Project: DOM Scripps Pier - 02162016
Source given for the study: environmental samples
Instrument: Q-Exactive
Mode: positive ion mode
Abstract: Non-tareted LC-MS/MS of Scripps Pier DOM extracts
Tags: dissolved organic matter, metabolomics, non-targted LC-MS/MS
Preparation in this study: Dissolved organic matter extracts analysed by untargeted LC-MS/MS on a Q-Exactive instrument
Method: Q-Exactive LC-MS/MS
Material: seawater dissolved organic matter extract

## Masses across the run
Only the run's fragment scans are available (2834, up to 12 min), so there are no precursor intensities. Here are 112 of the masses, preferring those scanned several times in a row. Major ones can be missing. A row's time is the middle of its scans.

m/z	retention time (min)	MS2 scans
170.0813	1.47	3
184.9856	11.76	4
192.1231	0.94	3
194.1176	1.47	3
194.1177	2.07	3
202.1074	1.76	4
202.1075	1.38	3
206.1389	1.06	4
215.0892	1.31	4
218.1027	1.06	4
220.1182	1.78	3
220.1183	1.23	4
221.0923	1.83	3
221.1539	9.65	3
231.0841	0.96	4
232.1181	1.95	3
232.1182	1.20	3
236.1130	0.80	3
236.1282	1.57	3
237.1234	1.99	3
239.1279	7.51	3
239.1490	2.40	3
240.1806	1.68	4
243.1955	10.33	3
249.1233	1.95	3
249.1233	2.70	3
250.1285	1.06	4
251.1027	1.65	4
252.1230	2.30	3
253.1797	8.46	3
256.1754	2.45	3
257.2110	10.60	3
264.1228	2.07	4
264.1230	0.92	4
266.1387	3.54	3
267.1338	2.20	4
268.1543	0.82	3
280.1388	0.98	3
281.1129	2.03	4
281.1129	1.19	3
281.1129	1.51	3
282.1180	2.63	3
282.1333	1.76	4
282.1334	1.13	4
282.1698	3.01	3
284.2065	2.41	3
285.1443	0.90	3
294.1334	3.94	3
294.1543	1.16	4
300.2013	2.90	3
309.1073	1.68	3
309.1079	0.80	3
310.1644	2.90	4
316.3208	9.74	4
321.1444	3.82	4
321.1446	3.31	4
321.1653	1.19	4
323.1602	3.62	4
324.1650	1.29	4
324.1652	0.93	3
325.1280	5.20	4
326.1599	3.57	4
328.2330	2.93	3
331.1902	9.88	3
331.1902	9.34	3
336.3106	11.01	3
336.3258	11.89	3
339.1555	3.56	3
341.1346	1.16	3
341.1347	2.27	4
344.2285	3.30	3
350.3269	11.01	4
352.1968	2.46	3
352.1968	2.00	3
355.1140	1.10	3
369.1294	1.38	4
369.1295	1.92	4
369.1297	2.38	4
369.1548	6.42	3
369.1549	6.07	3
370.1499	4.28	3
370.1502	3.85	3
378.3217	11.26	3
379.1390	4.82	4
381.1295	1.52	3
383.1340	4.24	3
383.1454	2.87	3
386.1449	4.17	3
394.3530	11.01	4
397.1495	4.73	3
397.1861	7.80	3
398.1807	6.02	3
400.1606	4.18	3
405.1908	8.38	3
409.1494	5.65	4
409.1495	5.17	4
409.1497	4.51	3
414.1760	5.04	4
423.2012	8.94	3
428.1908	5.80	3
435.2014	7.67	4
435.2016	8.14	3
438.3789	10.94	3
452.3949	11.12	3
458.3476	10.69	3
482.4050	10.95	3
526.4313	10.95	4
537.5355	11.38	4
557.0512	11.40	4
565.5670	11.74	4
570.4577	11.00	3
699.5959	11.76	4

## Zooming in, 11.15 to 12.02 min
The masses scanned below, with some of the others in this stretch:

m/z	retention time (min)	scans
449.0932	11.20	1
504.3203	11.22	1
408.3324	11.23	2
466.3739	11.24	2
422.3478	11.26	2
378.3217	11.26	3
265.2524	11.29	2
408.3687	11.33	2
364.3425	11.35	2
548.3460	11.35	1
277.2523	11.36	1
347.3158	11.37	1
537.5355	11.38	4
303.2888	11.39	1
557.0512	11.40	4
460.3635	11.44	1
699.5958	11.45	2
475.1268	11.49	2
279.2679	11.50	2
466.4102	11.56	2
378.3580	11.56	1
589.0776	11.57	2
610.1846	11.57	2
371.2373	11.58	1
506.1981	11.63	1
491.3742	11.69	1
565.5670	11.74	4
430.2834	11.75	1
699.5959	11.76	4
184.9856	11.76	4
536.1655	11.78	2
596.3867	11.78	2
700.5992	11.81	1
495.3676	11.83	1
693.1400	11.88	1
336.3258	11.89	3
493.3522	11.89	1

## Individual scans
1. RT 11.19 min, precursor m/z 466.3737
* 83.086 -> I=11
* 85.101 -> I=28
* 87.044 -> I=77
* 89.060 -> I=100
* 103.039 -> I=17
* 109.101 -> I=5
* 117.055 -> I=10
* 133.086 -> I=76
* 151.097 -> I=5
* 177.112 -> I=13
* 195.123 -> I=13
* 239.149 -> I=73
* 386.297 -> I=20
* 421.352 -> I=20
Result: C24H52NO7+; most likely C24H48O7 as [M+NH4]+. No structure assigned. A better scan would help confirm this.
Candidates for C24H48O7 [M+NH4]+, with the chance of each: CCCCCCCCCCCCCOCCOCCOCCOCCOCC(=O)OC: 24%; something else: 76%
Annotated peaks: 83.086 C6H11+; 85.101 C6H13+; 87.044 C4H7O2+; 103.039 C4H7O3+; 109.101 C8H13+; 117.055 C5H9O3+; 151.097 C6H15O4+; 195.123 C8H19O5+; 239.149 C10H23O6+; 421.352 C23H49O6+ (loss of CH3NO)

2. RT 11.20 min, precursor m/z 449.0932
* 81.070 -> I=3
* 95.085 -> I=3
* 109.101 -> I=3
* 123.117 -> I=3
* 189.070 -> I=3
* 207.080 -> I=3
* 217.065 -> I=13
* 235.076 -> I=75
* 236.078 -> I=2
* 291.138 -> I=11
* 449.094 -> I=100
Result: Formula candidates: C24H19Cl2N4O+ 0.32; C21H22ClN2O5S+ 0.11.

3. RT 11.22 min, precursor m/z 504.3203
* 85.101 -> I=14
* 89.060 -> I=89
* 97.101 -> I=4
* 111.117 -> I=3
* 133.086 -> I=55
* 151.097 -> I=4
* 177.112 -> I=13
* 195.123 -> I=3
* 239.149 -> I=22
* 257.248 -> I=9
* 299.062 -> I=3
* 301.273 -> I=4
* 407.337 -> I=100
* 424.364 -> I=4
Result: [M+NH4]+ of C22H46O9S; probably C12-alkyl-5-ethoxy-sulfate, CCCCCCCCCCCCOCCOCCOCCOCCOCCOS(=O)(=O)O or a near isomer.
Annotated peaks: 85.101 C6H13+; 89.060 C4H9O2+; 97.101 C7H13+; 133.086 C6H13O3+; 177.112 C8H17O4+; 239.149 C10H23O6+; 257.248 C16H33O2+; 407.337 C22H47O6+ (loss of H3NO3S)

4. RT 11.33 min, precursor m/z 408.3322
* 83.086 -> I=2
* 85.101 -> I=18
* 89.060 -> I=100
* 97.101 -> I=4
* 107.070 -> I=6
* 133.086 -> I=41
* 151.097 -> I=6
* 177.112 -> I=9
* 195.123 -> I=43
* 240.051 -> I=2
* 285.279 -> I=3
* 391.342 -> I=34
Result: [M+NH4]+ of C21H42O6; a weak lead is 2-[2-[2-(2-dodecoxyethoxy)ethoxy]ethoxy]ethyl formate, CCCCCCCCCCCCOCCOCCOCCOCCOC=O or something close to it.
Annotated peaks: 85.101 C6H13+; 97.101 C7H13+; 107.070 C4H11O3+; 151.097 C6H15O4+; 195.123 C8H19O5+

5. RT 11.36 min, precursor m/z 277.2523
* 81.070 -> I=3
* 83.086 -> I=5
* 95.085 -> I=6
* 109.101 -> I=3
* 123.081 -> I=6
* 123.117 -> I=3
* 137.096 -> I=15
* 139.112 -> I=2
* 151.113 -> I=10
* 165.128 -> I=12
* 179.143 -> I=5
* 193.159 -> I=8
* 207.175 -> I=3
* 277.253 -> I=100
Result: Fragments with one fitting formula: 165.128 C11H17O+, 139.112 C9H15O+, 137.096 C9H13O+, 123.117 C9H15+, 123.081 C8H11O+, 109.101 C8H13+, 95.085 C7H11+, 83.086 C6H11+, 81.070 C6H9+.

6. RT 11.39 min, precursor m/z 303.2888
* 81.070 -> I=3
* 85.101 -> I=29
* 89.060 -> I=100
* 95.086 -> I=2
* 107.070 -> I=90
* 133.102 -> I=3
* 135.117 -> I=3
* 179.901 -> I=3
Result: [M+H]+ of C18H38O3; a weak lead is 2-(2-tetradecoxyethoxy)ethanol, CCCCCCCCCCCCCCOCCOCCO or something close to it.
Annotated peaks: 85.101 C6H13+; 107.070 C4H11O3+ (loss of C14H28)

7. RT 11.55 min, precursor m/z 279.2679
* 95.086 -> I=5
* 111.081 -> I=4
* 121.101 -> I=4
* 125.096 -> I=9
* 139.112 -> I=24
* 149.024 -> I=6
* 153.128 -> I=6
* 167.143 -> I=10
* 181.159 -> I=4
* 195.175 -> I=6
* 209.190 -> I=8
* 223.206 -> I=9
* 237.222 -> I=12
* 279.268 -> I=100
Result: Composition C19H35O+; not identified further.
Annotated peaks: 95.086 C7H11+ (loss of C12H24O); 111.081 C7H11O+ (loss of C12H24); 121.101 C9H13+ (loss of C10H22O); 125.096 C8H13O+ (loss of C11H22); 139.112 C9H15O+ (loss of C10H20); 153.128 C10H17O+ (loss of C9H18); 167.143 C11H19O+ (loss of C8H16); 181.159 C12H21O+ (loss of C7H14); 195.175 C13H23O+ (loss of C6H12); 209.190 C14H25O+ (loss of C5H10); 223.206 C15H27O+ (loss of C4H8); 237.222 C16H29O+ (loss of C3H6); 279.268 C19H35O+ (precursor)

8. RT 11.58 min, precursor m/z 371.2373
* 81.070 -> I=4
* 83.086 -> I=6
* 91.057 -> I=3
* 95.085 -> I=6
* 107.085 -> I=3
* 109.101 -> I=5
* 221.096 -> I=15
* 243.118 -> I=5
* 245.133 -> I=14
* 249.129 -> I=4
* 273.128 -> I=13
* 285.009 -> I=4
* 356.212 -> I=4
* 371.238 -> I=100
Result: Formula candidates: C27H31O+ 0.71. Under C27H31O+: fragments: 273.128 C20H17O+, 245.133 C19H17+, 243.118 C19H15+, 221.096 C16H13O+, 109.101 C8H13+, 107.085 C8H11+, 95.085 C7H11+, 83.086 C6H11+, 81.070 C6H9+.

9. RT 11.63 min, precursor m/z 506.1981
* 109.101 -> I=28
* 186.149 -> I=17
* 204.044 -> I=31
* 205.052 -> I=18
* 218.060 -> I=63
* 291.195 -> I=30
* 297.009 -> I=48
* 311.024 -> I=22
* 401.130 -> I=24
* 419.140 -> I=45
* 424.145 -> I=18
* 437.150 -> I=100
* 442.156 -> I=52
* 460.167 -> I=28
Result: Fragments with one fitting formula: 109.101 C8H13+.

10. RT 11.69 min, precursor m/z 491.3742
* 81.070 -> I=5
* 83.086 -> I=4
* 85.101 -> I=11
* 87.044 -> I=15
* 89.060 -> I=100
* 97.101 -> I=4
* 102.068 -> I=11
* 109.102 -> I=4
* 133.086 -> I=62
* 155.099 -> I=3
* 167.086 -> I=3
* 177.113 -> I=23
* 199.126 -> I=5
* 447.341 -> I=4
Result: Fragments with one fitting formula: 133.086 C6H13O3+, 89.060 C4H9O2+, 87.044 C4H7O2+, 85.101 C6H13+. Commonly read as 133.086 (polyethylene glycol unit), 89.060 (polyethylene glycol unit), though other structures fit.

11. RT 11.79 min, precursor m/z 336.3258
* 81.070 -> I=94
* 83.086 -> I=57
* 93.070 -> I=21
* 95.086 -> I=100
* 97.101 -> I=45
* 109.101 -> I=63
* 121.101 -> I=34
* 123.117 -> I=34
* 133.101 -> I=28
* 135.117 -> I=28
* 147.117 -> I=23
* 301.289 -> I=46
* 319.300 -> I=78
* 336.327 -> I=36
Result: C22H42NO+; most likely C22H41NO as [M+H]+. No structure assigned.
Annotated peaks: 81.070 C6H9+; 83.086 C6H11+; 93.070 C7H9+; 95.086 C7H11+; 97.101 C7H13+; 109.101 C8H13+; 121.101 C9H13+; 123.117 C9H15+; 133.101 C10H13+; 135.117 C10H15+; 147.117 C11H15+; 301.289 C22H37+ (loss of H2O + NH3); 319.300 C22H39O+ (loss of NH3); 336.327 C22H42NO+ (precursor)

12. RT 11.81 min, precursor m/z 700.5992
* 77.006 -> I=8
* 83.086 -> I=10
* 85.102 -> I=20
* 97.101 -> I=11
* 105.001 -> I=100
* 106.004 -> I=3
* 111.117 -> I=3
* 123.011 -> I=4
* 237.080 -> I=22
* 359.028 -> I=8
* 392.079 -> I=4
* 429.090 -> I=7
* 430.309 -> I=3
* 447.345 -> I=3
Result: Fragments with one fitting formula: 97.101 C7H13+, 85.102 C6H13+, 83.086 C6H11+.

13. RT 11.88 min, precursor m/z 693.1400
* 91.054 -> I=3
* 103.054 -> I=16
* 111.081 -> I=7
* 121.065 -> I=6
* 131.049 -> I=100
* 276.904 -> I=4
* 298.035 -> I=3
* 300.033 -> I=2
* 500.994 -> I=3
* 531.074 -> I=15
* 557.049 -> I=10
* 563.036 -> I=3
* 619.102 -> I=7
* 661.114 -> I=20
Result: Precursor loses CH4O to 661.114. Fragments with one fitting formula: 121.065 C8H9O+, 111.081 C7H11O+, 103.054 C8H7+.

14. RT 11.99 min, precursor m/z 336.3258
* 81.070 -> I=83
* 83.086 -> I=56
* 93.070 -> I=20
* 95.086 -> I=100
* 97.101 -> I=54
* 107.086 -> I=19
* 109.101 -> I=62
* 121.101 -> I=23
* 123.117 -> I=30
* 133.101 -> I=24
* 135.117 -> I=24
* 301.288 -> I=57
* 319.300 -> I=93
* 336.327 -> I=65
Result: Composition C22H42NO+; not identified further.
Annotated peaks: 81.070 C6H9+; 83.086 C6H11+; 93.070 C7H9+; 95.086 C7H11+; 97.101 C7H13+; 107.086 C8H11+; 109.101 C8H13+; 121.101 C9H13+; 123.117 C9H15+; 133.101 C10H13+; 135.117 C10H15+; 301.288 C22H37+ (loss of H2O + NH3); 319.300 C22H39O+ (loss of NH3); 336.327 C22H42NO+ (precursor)

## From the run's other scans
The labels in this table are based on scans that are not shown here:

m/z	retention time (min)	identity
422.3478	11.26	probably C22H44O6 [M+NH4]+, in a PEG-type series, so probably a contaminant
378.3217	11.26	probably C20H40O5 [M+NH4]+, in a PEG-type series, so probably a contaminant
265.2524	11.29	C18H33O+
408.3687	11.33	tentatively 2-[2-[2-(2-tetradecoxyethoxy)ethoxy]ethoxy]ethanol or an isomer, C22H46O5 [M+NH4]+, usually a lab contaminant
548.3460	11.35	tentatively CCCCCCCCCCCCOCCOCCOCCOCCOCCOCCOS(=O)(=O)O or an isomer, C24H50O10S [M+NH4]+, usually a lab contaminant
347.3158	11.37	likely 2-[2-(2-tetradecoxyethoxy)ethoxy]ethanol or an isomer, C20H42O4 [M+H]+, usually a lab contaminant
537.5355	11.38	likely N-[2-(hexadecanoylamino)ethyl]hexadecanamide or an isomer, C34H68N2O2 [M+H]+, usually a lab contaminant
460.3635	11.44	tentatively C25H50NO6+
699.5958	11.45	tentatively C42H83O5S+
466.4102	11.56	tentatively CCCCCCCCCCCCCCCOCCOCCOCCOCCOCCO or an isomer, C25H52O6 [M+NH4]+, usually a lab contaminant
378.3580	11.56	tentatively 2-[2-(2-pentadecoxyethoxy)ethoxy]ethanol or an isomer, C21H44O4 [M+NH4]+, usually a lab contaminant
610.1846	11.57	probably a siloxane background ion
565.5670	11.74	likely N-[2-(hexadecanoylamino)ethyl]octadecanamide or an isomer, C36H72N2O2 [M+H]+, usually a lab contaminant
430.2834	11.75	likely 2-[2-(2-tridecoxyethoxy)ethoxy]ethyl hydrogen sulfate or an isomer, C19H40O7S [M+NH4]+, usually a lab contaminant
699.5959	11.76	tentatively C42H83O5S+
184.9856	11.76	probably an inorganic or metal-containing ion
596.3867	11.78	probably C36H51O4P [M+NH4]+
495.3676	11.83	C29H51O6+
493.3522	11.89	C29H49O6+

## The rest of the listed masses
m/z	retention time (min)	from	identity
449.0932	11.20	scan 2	unassigned
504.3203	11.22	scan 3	likely C12-alkyl-5-ethoxy-sulfate or an isomer, C22H46O9S [M+NH4]+, usually a lab contaminant
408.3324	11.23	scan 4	tentatively 2-[2-[2-(2-dodecoxyethoxy)ethoxy]ethoxy]ethyl formate or an isomer, C21H42O6 [M+NH4]+, usually a lab contaminant
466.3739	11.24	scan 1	probably C24H48O7 [M+NH4]+, in a PEG-type series, so probably a contaminant
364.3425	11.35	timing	probably [M+NH4]+ of the molecule that gives 347.3158 (likely 2-[2-(2-tetradecoxyethoxy)ethoxy]ethanol or an isomer), usually a lab contaminant
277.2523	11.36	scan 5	unassigned
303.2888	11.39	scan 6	tentatively 2-(2-tetradecoxyethoxy)ethanol or an isomer, C18H38O3 [M+H]+, usually a lab contaminant
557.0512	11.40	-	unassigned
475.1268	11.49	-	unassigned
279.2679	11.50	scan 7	C19H35O+
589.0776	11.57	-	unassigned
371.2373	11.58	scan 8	unassigned
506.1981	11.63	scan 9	unassigned
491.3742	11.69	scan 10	unassigned
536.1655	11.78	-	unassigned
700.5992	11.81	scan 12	unassigned
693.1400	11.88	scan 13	unassigned
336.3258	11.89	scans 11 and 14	probably C22H41NO [M+H]+

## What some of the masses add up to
- At 11.37 min, 2 masses probably come from one molecule, likely 2-[2-(2-tetradecoxyethoxy)ethoxy]ethanol or an isomer (C20H42O4), usually a lab contaminant: 347.3158 [M+H]+ and 364.3425 [M+NH4]+.